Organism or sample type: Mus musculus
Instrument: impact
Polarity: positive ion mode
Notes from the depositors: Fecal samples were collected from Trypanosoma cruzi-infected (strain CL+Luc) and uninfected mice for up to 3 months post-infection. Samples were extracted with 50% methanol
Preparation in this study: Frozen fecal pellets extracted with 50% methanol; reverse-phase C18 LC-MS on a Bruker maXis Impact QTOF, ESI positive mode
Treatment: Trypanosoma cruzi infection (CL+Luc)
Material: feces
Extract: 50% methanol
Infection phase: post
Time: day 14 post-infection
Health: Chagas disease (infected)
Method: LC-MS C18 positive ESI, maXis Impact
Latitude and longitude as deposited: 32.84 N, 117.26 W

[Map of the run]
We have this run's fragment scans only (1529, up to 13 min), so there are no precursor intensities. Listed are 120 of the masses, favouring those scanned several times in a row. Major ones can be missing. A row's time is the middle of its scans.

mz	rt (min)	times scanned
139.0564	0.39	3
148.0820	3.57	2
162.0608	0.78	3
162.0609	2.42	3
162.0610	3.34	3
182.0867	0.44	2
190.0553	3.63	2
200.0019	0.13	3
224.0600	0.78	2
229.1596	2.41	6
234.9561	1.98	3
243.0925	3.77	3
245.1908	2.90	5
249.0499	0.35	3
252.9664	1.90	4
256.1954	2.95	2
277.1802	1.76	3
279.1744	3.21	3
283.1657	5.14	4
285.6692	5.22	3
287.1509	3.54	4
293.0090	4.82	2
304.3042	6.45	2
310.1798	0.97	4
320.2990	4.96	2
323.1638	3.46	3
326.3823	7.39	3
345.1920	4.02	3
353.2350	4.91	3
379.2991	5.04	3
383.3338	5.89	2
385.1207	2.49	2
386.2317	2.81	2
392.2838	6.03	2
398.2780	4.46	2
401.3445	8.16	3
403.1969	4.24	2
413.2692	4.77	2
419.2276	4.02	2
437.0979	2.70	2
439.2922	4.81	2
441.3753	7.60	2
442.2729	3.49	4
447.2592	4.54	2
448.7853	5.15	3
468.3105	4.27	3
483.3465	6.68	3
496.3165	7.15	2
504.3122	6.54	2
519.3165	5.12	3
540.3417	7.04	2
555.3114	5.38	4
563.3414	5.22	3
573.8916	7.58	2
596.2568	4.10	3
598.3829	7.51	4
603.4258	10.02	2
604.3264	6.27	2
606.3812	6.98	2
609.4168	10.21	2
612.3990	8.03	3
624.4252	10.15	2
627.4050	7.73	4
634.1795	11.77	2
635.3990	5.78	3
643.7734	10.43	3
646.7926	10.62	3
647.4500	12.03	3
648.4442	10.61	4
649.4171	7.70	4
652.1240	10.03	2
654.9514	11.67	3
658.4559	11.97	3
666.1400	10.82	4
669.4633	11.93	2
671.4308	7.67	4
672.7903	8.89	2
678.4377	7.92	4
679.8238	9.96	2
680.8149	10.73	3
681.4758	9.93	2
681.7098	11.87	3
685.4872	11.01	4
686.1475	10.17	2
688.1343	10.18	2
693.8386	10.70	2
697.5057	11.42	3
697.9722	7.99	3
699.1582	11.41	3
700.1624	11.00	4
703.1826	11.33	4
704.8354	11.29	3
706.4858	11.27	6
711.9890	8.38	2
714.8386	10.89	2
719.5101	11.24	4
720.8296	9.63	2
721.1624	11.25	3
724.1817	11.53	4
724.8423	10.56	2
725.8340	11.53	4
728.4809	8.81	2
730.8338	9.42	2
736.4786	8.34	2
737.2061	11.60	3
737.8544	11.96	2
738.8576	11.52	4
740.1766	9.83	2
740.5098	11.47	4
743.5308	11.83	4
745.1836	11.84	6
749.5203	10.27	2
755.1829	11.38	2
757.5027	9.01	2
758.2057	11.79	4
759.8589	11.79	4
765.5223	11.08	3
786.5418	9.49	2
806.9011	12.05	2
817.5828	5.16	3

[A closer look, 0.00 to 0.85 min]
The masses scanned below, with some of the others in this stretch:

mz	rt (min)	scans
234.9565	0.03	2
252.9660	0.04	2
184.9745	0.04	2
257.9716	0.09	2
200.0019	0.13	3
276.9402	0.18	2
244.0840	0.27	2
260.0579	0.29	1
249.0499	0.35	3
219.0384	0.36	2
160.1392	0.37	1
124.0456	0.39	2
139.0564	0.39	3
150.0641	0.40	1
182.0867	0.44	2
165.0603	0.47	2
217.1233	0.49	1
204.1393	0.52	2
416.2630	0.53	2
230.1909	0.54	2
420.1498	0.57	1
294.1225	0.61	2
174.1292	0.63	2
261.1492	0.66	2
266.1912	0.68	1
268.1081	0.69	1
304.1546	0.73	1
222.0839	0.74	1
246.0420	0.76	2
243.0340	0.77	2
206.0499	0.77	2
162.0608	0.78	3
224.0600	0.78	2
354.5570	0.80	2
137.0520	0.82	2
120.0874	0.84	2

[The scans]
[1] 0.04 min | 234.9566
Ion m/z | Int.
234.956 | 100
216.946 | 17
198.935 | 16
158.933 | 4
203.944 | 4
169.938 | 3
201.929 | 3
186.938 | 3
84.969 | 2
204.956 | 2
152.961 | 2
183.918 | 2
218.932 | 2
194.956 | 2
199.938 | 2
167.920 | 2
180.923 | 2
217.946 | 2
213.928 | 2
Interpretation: Likely inorganic or metal-containing ion. Estimated probability 0.80.

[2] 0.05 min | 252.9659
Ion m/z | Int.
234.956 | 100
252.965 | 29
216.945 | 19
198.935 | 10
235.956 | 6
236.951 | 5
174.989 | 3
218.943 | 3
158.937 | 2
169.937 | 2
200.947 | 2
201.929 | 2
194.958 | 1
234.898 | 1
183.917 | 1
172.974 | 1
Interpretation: Likely inorganic or metal-containing ion. Estimated probability 0.80.

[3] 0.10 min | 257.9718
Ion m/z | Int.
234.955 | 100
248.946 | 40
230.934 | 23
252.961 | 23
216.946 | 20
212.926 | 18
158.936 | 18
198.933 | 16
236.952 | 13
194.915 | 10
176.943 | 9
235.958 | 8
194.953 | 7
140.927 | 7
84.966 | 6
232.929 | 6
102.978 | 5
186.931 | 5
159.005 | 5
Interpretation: Likely inorganic or metal-containing ion. Estimated probability 0.80.

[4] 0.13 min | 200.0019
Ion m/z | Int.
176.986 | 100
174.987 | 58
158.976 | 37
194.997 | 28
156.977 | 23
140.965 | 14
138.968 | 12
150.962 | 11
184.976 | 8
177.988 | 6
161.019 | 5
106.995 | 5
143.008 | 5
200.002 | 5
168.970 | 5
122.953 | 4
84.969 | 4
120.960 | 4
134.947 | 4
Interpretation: Likely inorganic or metal-containing ion. Estimated probability 0.80.

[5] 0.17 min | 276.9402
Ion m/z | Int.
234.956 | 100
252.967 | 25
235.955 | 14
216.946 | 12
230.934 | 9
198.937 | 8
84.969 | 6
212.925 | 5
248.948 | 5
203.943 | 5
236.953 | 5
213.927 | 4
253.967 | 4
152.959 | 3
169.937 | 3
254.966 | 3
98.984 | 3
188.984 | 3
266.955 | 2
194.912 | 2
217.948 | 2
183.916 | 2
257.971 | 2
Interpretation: Likely inorganic or metal-containing ion. Estimated probability 0.80.

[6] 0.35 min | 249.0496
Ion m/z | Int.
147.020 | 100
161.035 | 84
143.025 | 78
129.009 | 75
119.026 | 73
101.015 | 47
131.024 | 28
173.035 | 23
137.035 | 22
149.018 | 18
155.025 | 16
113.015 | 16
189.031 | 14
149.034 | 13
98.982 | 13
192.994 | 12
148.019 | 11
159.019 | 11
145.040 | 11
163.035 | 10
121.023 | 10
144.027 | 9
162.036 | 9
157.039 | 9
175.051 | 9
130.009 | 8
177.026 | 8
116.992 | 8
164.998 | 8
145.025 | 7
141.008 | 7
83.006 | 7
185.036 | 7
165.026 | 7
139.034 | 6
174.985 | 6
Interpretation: Reads as calcium adduct ion (CaC11H14N2Cl+). Estimated probability 0.58.

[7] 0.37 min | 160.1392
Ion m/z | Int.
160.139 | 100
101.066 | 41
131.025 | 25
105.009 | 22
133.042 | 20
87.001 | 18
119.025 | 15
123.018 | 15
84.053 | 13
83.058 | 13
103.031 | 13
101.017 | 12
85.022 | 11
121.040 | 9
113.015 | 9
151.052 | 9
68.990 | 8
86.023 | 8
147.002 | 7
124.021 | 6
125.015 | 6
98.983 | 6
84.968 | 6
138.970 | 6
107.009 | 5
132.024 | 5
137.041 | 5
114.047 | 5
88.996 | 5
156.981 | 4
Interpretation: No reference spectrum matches. Formula: undetermined. Mass differences fit C3H9N to 101.066.

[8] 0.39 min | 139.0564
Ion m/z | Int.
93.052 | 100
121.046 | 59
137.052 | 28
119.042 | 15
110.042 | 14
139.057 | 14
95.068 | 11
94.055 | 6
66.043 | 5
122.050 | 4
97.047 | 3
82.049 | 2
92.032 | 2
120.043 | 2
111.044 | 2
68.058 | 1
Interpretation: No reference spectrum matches. Formula: undetermined. Mass differences fit H2O to 121.046, CH2O2 to 93.052.

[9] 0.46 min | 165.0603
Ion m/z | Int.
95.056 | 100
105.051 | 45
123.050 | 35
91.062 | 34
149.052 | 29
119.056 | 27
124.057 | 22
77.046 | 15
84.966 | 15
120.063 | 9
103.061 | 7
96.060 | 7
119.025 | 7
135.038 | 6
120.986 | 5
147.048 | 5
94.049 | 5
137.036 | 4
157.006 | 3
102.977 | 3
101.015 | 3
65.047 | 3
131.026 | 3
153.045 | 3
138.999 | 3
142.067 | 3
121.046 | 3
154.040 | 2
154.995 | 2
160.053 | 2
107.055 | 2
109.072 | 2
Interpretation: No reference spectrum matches. Formula: undetermined. Mass differences fit C2H2O to 123.050, CH2O2 to 119.056.

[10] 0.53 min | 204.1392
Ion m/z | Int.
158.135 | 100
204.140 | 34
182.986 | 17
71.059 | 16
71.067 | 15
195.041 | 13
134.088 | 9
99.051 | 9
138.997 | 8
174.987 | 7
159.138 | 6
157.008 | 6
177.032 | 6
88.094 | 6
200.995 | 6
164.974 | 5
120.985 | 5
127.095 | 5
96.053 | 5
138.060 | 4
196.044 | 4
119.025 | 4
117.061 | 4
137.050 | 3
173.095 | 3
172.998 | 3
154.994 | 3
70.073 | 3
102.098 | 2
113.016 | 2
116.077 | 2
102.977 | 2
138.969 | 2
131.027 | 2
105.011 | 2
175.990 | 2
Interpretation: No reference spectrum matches. Formula: undetermined. Mass differences fit CH2O2 to 158.135.

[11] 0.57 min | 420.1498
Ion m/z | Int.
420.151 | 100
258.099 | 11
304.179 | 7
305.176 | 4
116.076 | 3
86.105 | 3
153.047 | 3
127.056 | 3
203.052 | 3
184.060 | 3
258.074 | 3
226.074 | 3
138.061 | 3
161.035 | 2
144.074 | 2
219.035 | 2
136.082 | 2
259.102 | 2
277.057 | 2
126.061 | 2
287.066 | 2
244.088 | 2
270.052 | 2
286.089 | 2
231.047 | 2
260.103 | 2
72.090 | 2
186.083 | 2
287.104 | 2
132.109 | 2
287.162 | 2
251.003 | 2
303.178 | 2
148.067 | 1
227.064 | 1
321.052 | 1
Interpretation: Ion formula probably C15H27NNaO11+. A better scan would help confirm this.

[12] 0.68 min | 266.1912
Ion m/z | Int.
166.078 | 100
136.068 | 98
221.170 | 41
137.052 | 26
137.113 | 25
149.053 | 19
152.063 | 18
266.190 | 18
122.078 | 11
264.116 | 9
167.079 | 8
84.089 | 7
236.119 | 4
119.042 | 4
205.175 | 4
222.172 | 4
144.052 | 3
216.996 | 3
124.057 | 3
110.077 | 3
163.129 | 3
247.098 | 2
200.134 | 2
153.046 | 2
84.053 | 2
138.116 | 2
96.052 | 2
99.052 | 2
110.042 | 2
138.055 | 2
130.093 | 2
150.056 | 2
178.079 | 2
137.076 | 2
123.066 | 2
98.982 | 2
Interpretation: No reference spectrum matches. Tentative formulas, best first: C11H28N3O2S+, score 0.15. Mass differences fit CH3NO to 221.170.

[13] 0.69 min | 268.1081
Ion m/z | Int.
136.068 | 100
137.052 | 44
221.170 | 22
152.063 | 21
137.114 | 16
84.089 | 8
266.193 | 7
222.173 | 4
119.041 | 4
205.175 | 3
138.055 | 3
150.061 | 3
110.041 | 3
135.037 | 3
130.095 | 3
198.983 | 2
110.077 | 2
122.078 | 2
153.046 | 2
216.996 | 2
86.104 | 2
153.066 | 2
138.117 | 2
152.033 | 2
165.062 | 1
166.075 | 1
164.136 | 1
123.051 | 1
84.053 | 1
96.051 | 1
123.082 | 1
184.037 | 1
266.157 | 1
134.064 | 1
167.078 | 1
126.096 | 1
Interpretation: Ion formula probably C10H14N5O4+. A better scan would help confirm this. Some main peaks are unassigned, so the spectrum may be mixed.

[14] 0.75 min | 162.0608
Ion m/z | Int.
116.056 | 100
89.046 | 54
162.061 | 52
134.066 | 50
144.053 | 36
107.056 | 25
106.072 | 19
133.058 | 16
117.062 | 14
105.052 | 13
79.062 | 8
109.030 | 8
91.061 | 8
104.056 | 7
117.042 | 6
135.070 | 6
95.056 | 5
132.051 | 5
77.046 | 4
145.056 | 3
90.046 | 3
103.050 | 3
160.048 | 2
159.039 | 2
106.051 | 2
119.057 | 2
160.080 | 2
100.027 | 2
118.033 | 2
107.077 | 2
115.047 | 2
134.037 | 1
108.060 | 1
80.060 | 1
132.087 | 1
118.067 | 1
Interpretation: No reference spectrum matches. Formula: undetermined. Mass differences fit CO to 134.066, CH2O2 to 116.056.

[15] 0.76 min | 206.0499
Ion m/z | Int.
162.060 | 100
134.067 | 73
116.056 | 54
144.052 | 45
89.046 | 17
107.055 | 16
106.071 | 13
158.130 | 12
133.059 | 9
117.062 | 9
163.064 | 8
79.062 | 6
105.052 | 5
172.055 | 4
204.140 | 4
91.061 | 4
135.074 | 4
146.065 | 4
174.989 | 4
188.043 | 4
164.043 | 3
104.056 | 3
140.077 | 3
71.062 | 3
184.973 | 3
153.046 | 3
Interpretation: Ion formula probably C7H12NO4S+. A better scan would help confirm this. Some main peaks are unassigned, so the spectrum may be mixed.

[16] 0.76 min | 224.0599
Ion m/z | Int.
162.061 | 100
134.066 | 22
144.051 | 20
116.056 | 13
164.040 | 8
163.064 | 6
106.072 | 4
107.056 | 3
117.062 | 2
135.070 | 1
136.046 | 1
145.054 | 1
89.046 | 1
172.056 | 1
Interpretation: Ion formula probably C7H14NO5S+. Another ion of the same compound would help confirm this. Estimated probability 0.60.
Annotated peaks:
  162.061 = C6H12NO2S+
  164.040 = C5H10NO3S+

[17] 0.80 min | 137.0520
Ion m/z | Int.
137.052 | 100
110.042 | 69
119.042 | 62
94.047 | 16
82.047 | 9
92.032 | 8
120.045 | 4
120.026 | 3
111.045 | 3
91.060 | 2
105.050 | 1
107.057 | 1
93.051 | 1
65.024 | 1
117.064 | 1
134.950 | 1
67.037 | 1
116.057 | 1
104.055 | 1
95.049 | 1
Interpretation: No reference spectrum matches. Formula: undetermined. Mass differences fit H2O to 119.042, HCN to 110.042, HNCO to 94.047.

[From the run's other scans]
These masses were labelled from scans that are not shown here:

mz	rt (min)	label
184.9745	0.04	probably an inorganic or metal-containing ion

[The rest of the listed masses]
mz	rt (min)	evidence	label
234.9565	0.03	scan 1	probably an inorganic or metal-containing ion
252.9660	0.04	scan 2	probably an inorganic or metal-containing ion
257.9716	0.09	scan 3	probably an inorganic or metal-containing ion
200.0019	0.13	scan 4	probably an inorganic or metal-containing ion
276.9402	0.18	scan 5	probably an inorganic or metal-containing ion
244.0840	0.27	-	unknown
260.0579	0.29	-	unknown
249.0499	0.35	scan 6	probably a calcium adduct ion
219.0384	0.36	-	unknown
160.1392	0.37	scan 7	unknown
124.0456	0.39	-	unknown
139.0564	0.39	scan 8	unknown
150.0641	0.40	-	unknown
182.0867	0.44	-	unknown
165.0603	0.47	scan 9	unknown
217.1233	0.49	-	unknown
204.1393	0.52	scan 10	unknown
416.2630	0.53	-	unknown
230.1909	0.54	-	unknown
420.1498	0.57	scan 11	tentatively C15H27NNaO11+
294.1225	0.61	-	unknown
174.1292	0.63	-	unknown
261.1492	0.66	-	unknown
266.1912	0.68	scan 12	unknown
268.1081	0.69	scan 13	tentatively C10H14N5O4+ (the spectrum may be mixed)
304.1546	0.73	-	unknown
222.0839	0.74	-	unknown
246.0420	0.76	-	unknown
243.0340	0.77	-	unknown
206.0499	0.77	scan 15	tentatively C7H12NO4S+ (the spectrum may be mixed)
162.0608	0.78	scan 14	unknown
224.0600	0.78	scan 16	tentatively C7H14NO5S+
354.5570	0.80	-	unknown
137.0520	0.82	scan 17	unknown
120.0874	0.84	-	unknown